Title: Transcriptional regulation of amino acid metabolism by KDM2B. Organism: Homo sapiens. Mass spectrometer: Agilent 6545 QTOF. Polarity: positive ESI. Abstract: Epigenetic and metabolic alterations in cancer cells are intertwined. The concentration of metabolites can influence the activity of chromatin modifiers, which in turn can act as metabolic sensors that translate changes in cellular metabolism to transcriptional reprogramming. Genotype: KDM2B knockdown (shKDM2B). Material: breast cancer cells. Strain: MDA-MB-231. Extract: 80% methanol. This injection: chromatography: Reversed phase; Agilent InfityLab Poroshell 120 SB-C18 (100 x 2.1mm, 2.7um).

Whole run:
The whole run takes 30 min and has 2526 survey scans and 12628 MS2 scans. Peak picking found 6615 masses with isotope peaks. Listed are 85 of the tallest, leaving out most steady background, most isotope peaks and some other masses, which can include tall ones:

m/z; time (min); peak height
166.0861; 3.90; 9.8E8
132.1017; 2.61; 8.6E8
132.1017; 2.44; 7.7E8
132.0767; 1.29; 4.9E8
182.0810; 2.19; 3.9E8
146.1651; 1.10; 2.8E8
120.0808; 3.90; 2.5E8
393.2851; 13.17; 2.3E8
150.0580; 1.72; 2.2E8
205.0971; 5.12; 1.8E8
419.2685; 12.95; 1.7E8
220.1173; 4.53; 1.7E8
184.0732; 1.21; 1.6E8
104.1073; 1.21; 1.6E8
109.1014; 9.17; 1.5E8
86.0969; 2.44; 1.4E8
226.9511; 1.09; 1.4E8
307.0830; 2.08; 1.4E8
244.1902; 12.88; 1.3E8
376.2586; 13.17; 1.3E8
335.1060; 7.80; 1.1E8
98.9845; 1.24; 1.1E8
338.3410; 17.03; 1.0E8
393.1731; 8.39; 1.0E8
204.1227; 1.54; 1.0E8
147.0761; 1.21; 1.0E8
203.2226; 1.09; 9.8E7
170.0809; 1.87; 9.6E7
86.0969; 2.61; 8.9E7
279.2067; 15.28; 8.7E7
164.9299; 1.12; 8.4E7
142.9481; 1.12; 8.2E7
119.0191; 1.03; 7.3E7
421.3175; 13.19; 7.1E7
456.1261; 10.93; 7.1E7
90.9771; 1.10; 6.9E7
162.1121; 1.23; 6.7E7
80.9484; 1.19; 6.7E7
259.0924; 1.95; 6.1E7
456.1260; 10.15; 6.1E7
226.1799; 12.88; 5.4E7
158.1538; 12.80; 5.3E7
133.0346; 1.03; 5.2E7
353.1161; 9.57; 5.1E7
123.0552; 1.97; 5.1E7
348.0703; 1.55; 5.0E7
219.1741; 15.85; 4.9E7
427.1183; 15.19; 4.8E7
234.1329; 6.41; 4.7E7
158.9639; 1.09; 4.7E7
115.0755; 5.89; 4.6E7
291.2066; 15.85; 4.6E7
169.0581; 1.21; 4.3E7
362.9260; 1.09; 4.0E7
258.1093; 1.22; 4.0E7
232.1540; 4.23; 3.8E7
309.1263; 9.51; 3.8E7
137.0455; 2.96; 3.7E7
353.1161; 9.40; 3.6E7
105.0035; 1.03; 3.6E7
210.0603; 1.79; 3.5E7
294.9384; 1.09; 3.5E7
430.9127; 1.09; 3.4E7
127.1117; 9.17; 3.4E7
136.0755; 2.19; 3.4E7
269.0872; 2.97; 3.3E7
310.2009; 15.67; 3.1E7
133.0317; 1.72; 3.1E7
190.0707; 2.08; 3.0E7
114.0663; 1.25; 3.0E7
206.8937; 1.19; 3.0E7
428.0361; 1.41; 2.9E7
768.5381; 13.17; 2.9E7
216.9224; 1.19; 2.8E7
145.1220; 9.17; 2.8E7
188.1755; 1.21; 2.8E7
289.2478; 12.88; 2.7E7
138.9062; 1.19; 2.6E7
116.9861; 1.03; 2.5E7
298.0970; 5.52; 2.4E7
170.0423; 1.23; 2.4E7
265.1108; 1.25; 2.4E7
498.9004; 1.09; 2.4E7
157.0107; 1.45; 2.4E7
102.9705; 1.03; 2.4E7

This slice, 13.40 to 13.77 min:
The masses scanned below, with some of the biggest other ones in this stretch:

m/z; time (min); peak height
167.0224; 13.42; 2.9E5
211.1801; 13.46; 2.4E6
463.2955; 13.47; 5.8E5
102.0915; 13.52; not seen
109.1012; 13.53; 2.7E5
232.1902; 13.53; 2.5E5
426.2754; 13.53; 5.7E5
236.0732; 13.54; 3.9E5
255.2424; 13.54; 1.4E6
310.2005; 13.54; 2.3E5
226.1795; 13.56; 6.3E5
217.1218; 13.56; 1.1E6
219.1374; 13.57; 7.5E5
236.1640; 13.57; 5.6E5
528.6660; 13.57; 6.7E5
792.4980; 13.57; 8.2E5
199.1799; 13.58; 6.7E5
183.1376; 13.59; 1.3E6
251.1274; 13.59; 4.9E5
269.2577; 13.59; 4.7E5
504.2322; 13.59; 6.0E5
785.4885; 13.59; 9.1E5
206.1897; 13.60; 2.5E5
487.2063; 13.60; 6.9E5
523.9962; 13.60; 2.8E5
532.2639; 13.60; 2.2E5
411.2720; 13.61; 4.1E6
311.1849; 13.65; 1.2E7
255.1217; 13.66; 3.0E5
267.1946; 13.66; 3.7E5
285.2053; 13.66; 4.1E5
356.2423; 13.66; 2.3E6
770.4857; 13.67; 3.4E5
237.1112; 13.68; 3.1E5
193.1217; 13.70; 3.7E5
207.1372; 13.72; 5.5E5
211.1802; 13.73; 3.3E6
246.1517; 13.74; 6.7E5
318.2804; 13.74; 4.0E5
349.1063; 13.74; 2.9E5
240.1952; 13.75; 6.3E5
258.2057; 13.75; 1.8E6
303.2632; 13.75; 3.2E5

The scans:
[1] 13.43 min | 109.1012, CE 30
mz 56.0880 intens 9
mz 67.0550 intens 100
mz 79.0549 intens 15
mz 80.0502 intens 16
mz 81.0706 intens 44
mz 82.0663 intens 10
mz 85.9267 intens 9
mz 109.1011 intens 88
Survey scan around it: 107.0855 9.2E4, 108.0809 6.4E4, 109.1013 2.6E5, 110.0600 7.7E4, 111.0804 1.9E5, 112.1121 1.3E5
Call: Ion formula C8H13+; adduct and structure open.
Annotated peaks:
67.0550: C5H7+ (C3H6 lost)
79.0549: C6H7+ (C2H6 lost)
81.0706: C6H9+ (C2H4 lost)
109.1011: C8H13+ precursor

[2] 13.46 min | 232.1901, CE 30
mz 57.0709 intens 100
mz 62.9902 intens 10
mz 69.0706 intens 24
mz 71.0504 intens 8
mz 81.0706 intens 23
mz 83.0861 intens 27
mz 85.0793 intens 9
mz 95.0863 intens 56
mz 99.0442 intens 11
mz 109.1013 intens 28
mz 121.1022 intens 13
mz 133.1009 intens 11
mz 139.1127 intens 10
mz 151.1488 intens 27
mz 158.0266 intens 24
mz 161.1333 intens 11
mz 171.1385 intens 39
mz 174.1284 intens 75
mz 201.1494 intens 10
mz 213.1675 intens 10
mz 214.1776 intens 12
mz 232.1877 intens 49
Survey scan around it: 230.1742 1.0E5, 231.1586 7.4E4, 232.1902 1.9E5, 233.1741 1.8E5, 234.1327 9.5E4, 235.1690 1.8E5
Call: Ion formula C12H26NO3+; adduct and structure open.
Annotated peaks:
57.0709: C4H9+
69.0706: C5H9+
81.0706: C6H9+
83.0861: C6H11+
95.0863: C7H11+
99.0442: C5H7O2+
109.1013: C8H13+
121.1022: C9H13+
133.1009: C10H13+
139.1127: C9H15O+
151.1488: C11H19+
161.1333: C12H17+
171.1385: C10H19O2+ (C2H7NO lost)
201.1494: C11H21O3+ (CH5N lost)

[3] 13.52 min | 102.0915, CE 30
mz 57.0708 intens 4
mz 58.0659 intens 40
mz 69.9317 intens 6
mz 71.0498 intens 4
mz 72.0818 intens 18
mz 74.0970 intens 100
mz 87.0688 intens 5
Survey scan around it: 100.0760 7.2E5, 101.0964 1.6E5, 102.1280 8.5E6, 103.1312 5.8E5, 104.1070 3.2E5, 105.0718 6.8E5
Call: Ion formula C5H12NO+; adduct and structure open.
Annotated peaks:
57.0708: C4H9+ (CH3NO lost)
58.0659: C3H8N+ (C2H4O lost)
72.0818: C4H10N+ (CH2O lost)
74.0970: C4H12N+ (CO lost)

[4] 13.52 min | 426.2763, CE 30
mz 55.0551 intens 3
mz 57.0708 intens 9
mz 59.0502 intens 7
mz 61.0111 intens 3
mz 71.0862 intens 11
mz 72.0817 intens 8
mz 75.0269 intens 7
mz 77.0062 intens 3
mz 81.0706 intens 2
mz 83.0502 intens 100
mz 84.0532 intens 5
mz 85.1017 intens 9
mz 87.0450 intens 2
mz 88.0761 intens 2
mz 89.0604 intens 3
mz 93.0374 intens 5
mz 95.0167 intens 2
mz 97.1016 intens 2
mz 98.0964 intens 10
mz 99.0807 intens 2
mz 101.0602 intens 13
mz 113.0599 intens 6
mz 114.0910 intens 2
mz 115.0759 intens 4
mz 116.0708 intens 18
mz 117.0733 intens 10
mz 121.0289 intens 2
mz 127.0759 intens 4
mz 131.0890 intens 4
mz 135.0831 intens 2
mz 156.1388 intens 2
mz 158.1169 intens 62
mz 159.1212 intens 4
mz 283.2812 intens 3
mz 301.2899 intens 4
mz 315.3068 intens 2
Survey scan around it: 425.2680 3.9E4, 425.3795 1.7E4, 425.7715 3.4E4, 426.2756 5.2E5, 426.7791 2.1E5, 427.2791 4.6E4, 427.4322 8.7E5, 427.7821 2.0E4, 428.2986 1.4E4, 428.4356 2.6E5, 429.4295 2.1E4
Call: Fragments with one fitting formula: 116.0708 C5H10NO2+, 113.0599 C6H9O2+, 101.0602 C5H9O2+, 98.0964 C6H12N+, 85.1017 C6H13+, 71.0862 C5H11+. Formula: undetermined. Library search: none.

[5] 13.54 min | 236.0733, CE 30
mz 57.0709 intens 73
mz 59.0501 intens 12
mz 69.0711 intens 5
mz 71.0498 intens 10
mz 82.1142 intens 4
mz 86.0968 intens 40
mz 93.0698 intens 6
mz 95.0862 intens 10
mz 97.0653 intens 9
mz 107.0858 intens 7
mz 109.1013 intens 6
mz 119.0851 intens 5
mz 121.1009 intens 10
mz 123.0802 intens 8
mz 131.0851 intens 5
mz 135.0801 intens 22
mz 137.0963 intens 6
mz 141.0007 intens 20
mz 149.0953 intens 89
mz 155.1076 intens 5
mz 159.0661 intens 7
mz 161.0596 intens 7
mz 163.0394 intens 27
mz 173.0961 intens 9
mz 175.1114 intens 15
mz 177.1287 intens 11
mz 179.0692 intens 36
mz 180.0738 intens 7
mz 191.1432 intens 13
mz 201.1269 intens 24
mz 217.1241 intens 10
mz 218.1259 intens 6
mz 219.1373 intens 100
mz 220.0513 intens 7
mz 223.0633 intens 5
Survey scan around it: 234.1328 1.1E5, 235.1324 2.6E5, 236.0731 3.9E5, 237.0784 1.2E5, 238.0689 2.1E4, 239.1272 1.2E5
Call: Best ion formula, uncertain: C12H14NO2S+. A better scan would help confirm this.

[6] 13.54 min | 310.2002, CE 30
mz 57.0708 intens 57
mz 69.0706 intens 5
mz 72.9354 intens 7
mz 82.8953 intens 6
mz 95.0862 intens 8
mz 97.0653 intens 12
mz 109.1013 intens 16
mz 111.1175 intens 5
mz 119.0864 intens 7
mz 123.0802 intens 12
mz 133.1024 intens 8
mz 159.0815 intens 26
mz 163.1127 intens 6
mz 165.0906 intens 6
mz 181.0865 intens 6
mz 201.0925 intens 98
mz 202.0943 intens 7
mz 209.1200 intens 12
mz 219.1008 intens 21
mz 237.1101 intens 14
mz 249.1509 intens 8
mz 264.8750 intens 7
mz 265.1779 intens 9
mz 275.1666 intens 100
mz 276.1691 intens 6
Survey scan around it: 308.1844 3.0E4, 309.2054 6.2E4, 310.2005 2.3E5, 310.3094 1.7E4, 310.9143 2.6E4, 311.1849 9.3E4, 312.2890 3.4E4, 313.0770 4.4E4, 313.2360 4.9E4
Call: Likely formula C17H24O4 ([M+NH4]+, ion C17H28NO4+).

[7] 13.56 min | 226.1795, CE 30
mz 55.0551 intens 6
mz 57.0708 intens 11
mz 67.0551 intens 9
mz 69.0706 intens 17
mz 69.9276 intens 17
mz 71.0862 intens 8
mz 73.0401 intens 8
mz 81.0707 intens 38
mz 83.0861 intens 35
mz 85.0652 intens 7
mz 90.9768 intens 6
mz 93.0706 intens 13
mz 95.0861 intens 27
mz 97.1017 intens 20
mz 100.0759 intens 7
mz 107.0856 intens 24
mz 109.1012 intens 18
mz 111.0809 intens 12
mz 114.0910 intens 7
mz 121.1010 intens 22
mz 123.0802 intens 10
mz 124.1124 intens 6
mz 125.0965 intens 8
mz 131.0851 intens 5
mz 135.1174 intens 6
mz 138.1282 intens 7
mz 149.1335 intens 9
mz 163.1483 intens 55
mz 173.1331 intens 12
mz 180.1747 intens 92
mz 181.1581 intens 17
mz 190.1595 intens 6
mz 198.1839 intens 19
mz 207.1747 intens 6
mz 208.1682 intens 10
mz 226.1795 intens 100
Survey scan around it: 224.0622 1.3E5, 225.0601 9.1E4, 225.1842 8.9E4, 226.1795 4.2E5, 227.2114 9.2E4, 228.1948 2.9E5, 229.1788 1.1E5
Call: Ion formula C13H24NO2+; adduct and structure open.
Structure candidates, most likely first:
13-amino-13-oxotridecanoic acid, NC(=O)CCCCCCCCCCCC(=O)O as [M+H-H2O]+ (in silico): 0.09
azacyclotetradecane-2,14-dione, O=C1CCCCCCCCCCCC(=O)N1 as [M+H]+: 0.03
12-(methylamino)-12-oxododecanoic acid, CNC(=O)CCCCCCCCCCC(=O)O as [M+H-H2O]+: 0.03
not listed: 0.85
Annotated peaks:
55.0551: C4H7+
57.0708: C4H9+
67.0551: C5H7+
69.0706: C5H9+
71.0862: C5H11+
81.0707: C6H9+
83.0861: C6H11+
85.0652: C5H9O+
93.0706: C7H9+
95.0861: C7H11+
97.1017: C7H13+
100.0759: C5H10NO+
107.0856: C8H11+
109.1012: C8H13+
111.0809: C7H11O+
114.0910: C6H12NO+
121.1010: C9H13+
123.0802: C8H11O+
124.1124: C8H14N+
125.0965: C8H13O+
131.0851: C10H11+
135.1174: C10H15+ (C3H9NO2 lost)
138.1282: C9H16N+ (C4H8O2 lost)
149.1335: C11H17+ (C2H7NO2 lost)
163.1483: C12H19+ (CH5NO2 lost)
173.1331: C13H17+ (2 H2O + NH3 lost)
180.1747: C12H22N+ (CH2O2 lost)
190.1595: C13H20N+ (2 H2O lost)
226.1795: C13H24NO2+ precursor

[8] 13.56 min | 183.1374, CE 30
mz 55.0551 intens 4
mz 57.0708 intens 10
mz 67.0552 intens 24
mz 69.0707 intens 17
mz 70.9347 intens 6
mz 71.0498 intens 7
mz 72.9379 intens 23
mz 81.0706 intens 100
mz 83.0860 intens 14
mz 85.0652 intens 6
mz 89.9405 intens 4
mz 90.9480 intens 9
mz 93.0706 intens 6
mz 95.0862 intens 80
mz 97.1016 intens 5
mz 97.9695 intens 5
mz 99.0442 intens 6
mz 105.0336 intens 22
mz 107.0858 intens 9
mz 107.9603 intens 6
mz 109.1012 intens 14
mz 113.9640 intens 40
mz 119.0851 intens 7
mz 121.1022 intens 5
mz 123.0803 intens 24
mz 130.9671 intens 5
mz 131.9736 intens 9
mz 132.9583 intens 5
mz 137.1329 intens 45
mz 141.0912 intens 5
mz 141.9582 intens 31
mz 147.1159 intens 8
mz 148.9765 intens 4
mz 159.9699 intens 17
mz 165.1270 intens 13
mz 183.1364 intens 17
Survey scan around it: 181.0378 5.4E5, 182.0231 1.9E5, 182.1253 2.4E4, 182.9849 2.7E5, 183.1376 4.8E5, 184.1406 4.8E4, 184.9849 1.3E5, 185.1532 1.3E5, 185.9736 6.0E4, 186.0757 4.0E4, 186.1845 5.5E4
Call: Likely formula C11H18O2 ([M+H]+, ion C11H19O2+).
Annotated peaks:
55.0551: C4H7+
57.0708: C4H9+
67.0552: C5H7+
69.0707: C5H9+
71.0498: C4H7O+
81.0706: C6H9+
83.0860: C6H11+
85.0652: C5H9O+ (C6H10O lost)
93.0706: C7H9+ (C4H10O2 lost)
95.0862: C7H11+ (C4H8O2 lost)
97.1016: C7H13+ (C4H6O2 lost)
99.0442: C5H7O2+ (C6H12 lost)
107.0858: C8H11+ (C3H8O2 lost)
109.1012: C8H13+ (C3H6O2 lost)
119.0851: C9H11+
121.1022: C9H13+ (C2H6O2 lost)
123.0803: C8H11O+ (C3H8O lost)
137.1329: C10H17+ (CH2O2 lost)
141.0912: C8H13O2+ (C3H6 lost)
165.1270: C11H17O+ (H2O lost)
183.1364: C11H19O2+ precursor

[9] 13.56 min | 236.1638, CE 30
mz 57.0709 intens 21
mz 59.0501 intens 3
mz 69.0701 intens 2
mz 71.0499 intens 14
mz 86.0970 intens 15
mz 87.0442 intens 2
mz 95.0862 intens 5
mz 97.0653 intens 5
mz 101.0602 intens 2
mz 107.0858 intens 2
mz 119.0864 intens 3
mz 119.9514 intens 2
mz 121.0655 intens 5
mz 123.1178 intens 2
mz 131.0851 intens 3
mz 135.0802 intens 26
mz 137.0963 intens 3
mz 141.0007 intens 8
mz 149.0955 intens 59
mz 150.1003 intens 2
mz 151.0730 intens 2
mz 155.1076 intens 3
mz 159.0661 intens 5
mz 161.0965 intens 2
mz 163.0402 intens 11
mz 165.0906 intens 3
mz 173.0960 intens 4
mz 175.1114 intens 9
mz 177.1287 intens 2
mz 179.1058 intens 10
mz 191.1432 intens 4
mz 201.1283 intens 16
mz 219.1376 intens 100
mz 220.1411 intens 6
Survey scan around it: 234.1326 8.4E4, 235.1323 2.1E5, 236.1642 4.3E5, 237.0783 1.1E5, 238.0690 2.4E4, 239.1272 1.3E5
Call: Likely formula C14H18O2 ([M+NH4]+, ion C14H22NO2+).

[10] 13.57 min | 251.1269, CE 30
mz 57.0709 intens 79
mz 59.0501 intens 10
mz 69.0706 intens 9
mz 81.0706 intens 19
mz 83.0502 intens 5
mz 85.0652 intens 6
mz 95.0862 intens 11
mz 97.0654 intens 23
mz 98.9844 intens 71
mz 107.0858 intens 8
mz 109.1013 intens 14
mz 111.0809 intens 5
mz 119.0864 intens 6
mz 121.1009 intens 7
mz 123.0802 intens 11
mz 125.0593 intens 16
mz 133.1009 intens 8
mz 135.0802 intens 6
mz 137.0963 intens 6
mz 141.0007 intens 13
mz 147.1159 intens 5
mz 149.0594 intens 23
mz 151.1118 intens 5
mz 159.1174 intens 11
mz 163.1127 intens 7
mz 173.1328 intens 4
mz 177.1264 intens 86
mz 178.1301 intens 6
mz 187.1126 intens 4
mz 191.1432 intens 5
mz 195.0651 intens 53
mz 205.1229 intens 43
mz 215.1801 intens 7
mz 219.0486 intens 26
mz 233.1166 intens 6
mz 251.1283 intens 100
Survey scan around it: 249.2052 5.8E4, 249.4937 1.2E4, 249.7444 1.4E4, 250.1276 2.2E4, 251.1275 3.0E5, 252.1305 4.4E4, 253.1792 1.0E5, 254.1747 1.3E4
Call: Likely formula C14H18O4 ([M+H]+, ion C14H19O4+).
Annotated peaks:
57.0709: C4H9+
59.0501: C3H7O+
69.0706: C5H9+
81.0706: C6H9+
83.0502: C5H7O+
85.0652: C5H9O+
95.0862: C7H11+
97.0654: C6H9O+
107.0858: C8H11+
109.1013: C8H13+
111.0809: C7H11O+
119.0864: C9H11+
121.1009: C9H13+
123.0802: C8H11O+
125.0593: C7H9O2+
133.1009: C10H13+
135.0802: C9H11O+
137.0963: C9H13O+
149.0594: C9H9O2+
151.1118: C10H15O+
159.1174: C12H15+ (C2H4O4 lost)
163.1127: C11H15O+ (C3H4O3 lost)
173.1328: C13H17+ (CH2O4 lost)
187.1126: C13H15O+ (CH2O2 + H2O lost)
195.0651: C10H11O4+ (C4H8 lost)
205.1229: C13H17O2+ (CH2O2 lost)
251.1283: C14H19O4+ precursor

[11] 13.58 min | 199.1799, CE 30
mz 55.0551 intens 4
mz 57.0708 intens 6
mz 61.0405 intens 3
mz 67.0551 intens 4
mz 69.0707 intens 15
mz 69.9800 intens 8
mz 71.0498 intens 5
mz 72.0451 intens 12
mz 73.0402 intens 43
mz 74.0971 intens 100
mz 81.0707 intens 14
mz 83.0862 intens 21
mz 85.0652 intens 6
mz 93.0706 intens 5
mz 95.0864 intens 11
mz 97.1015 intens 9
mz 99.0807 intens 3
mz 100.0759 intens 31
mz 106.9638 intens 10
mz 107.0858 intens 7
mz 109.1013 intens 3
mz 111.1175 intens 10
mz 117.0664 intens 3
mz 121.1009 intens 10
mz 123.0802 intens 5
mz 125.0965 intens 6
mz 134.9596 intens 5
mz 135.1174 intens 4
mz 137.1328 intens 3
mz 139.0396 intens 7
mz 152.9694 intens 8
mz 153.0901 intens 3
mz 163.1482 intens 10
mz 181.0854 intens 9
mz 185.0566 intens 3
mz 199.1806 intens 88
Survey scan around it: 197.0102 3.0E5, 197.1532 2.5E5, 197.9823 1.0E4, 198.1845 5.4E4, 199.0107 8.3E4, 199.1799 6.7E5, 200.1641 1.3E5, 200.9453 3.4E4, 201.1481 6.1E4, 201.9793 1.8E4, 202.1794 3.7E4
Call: Likely formula C11H22N2O ([M+H]+, ion C11H23N2O+).
Structure candidates for C11H22N2O [M+H]+, most likely first:
3-cyclohexyl-1,1-diethylurea, CCN(CC)C(=O)NC1CCCCC1: 0.10
not listed: 0.90
Annotated peaks:
57.0708: C4H9+
69.0707: C5H9+
71.0498: C4H7O+
72.0451: C3H6NO+
73.0402: C2H5N2O+
74.0971: C4H12N+
81.0707: C6H9+
83.0862: C6H11+
85.0652: C5H9O+
93.0706: C7H9+
95.0864: C7H11+
97.1015: C7H13+
100.0759: C5H10NO+ (C6H13N lost)
107.0858: C8H11+
111.1175: C8H15+ (C3H8N2O lost)
121.1009: C9H13+
125.0965: C8H13O+ (C3H10N2 lost)
135.1174: C10H15+
199.1806: C11H23N2O+ precursor

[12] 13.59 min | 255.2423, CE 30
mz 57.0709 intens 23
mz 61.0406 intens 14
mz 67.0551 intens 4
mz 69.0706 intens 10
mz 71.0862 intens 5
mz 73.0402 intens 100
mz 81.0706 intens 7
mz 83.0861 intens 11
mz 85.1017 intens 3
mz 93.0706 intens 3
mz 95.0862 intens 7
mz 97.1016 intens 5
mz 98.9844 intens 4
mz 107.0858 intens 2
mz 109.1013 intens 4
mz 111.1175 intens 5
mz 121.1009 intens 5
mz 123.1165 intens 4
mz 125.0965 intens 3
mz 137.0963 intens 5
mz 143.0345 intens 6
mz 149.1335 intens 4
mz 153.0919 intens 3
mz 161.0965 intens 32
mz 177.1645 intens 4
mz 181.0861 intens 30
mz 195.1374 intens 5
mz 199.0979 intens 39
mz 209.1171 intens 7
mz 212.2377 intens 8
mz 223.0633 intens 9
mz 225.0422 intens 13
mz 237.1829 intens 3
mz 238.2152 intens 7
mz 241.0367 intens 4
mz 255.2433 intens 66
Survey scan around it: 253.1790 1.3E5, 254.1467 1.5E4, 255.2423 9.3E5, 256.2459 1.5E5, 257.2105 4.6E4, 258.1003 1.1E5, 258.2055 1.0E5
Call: Best ion formula, uncertain: C15H31N2O+. The call may need more than this one scan.
Annotated peaks:
57.0709: C4H9+
69.0706: C5H9+
71.0862: C5H11+
73.0402: C2H5N2O+
81.0706: C6H9+
83.0861: C6H11+
95.0862: C7H11+
97.1016: C7H13+
111.1175: C8H15+
121.1009: C9H13+
123.1165: C9H15+
137.0963: C9H13O+
212.2377: C14H30N+ (HNCO lost)
255.2433: C15H31N2O+ precursor

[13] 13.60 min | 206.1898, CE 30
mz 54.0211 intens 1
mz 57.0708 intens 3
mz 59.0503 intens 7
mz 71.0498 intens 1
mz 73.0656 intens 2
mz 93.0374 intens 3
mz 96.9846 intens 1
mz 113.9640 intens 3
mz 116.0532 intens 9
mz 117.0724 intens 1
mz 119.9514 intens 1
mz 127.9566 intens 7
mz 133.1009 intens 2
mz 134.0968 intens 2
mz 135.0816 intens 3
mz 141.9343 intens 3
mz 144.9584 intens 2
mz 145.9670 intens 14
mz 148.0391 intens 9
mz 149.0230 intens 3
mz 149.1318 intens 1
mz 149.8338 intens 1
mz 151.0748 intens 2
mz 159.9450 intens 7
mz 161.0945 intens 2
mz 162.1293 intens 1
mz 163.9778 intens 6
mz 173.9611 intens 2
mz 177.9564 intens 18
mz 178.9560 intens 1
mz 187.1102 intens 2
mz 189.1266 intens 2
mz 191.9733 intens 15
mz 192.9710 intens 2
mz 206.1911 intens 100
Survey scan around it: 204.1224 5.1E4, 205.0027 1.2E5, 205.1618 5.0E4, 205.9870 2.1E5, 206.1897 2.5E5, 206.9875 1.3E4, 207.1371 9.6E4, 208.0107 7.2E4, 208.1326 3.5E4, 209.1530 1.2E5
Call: Fragments with one fitting formula: 134.0968 C9H12N+. Formula: undetermined. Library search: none.

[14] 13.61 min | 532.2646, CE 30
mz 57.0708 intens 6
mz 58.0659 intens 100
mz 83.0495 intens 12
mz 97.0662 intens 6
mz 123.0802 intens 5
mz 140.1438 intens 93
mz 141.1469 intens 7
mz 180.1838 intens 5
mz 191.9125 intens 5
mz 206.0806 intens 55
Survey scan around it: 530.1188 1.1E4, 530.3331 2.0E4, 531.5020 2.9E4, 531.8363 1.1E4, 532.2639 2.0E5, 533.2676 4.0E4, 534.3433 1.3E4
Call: Fragments with one fitting formula: 140.1438 C9H18N+, 83.0495 C5H7O+. Formula: undetermined. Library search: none.

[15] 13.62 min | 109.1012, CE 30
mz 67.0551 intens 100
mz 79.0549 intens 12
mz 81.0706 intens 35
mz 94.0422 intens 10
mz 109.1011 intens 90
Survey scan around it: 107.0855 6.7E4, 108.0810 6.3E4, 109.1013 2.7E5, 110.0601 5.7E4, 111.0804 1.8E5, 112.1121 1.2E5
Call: Ion formula C8H13+; adduct and structure open.
Annotated peaks:
67.0551: C5H7+ (C3H6 lost)
79.0549: C6H7+ (C2H6 lost)
81.0706: C6H9+ (C2H4 lost)
109.1011: C8H13+ precursor

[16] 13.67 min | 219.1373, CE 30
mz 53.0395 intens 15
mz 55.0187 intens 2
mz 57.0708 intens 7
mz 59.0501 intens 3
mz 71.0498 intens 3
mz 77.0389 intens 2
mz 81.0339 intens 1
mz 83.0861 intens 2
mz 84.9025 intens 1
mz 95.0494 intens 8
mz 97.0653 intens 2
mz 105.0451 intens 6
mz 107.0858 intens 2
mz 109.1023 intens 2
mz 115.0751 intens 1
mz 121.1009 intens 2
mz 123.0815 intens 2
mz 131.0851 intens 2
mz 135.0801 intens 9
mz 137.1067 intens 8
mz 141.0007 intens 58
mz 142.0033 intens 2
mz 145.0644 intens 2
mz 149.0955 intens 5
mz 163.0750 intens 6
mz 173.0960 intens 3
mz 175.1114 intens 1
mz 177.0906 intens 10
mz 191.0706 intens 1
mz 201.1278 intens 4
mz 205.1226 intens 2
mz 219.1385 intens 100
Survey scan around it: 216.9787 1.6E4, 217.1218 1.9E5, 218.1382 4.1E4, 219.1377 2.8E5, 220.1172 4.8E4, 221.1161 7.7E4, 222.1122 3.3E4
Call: Elutes with scan 9, and together they fit one molecule, C14H18O2, as [M+NH4]+ there and [M+H]+ here. So this ion is probably C14H19O2+.

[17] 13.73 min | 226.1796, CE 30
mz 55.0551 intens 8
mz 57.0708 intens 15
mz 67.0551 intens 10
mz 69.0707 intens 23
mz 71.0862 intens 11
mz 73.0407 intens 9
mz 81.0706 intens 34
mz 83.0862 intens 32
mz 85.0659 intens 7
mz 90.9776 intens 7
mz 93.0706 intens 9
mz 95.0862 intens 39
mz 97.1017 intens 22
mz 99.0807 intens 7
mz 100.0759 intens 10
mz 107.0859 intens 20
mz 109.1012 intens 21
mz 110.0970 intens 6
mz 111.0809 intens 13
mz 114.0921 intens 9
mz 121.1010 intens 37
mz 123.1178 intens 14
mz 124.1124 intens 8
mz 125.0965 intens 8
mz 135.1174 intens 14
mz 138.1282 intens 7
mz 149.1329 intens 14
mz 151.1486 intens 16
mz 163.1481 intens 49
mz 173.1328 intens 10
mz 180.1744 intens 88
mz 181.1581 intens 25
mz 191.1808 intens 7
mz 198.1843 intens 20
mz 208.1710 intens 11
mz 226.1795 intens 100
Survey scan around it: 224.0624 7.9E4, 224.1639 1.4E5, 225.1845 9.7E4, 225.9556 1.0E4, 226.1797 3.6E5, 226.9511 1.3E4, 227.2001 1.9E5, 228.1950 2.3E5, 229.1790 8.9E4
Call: Ion formula C13H24NO2+; adduct and structure open.
Structure candidates, most likely first:
13-amino-13-oxotridecanoic acid, NC(=O)CCCCCCCCCCCC(=O)O as [M+H-H2O]+ (in silico): 0.09
azacyclotetradecane-2,14-dione, O=C1CCCCCCCCCCCC(=O)N1 as [M+H]+: 0.03
12-(methylamino)-12-oxododecanoic acid, CNC(=O)CCCCCCCCCCC(=O)O as [M+H-H2O]+: 0.03
not listed: 0.85
Annotated peaks:
55.0551: C4H7+
57.0708: C4H9+
67.0551: C5H7+
69.0707: C5H9+
71.0862: C5H11+
81.0706: C6H9+
83.0862: C6H11+
85.0659: C5H9O+
93.0706: C7H9+
95.0862: C7H11+
97.1017: C7H13+
99.0807: C6H11O+
100.0759: C5H10NO+
107.0859: C8H11+
109.1012: C8H13+
110.0970: C7H12N+
111.0809: C7H11O+
114.0921: C6H12NO+
121.1010: C9H13+
123.1178: C9H15+
124.1124: C8H14N+
125.0965: C8H13O+
135.1174: C10H15+ (C3H9NO2 lost)
138.1282: C9H16N+ (C4H8O2 lost)
149.1329: C11H17+ (C2H7NO2 lost)
151.1486: C11H19+ (C2H5NO2 lost)
163.1481: C12H19+ (CH5NO2 lost)
173.1328: C13H17+ (2 H2O + NH3 lost)
180.1744: C12H22N+ (CH2O2 lost)
208.1710: C13H22NO+ (H2O lost)
226.1795: C13H24NO2+ precursor

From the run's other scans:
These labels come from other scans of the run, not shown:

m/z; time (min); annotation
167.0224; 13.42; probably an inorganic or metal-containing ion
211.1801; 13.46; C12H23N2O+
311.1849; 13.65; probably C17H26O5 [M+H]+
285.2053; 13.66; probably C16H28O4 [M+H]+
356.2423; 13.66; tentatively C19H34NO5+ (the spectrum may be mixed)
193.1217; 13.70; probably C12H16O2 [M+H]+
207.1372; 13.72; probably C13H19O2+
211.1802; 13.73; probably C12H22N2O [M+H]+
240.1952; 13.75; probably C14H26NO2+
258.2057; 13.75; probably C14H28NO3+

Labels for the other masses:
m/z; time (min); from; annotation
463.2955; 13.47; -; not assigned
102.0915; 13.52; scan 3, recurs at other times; C5H12NO+ (not in the survey scan, so doubtful) (perhaps background, or a peak's tail)
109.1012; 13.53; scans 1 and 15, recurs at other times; C8H13+ (perhaps background, or a peak's tail)
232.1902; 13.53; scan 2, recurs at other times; C12H26NO3+ (perhaps background, or a peak's tail)
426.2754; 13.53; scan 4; not assigned
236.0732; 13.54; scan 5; tentatively C12H14NO2S+
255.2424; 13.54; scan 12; tentatively C15H31N2O+
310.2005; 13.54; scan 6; probably C17H24O4 [M+NH4]+
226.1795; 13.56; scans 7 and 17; C13H24NO2+
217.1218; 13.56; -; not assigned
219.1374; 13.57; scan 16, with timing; probably [M+H]+ of the molecule that gives 236.1640 (C14H18O2)
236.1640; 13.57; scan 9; probably C14H18O2 [M+NH4]+
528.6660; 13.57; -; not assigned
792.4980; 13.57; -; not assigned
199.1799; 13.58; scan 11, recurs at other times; probably C11H22N2O [M+H]+ (perhaps background, or a peak's tail)
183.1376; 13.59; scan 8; probably C11H18O2 [M+H]+
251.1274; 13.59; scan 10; probably C14H18O4 [M+H]+
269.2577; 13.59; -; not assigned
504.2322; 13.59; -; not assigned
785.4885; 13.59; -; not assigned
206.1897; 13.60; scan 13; not assigned
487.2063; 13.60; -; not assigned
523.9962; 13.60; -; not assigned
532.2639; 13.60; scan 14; not assigned
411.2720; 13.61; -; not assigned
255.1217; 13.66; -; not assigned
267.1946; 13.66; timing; probably [M+H-H2O]+ of the molecule that gives 285.2053 (C16H28O4)
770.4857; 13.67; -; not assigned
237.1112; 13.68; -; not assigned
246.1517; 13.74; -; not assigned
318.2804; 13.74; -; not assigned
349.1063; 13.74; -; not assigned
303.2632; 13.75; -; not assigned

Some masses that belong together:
- At 13.57 min, 2 masses probably come from one molecule, C14H18O2: 236.1640 [M+NH4]+ and 219.1374 [M+H]+.
- At 13.66 min, 2 masses probably come from one molecule, C16H28O4: 285.2053 [M+H]+ and 267.1946 [M+H-H2O]+.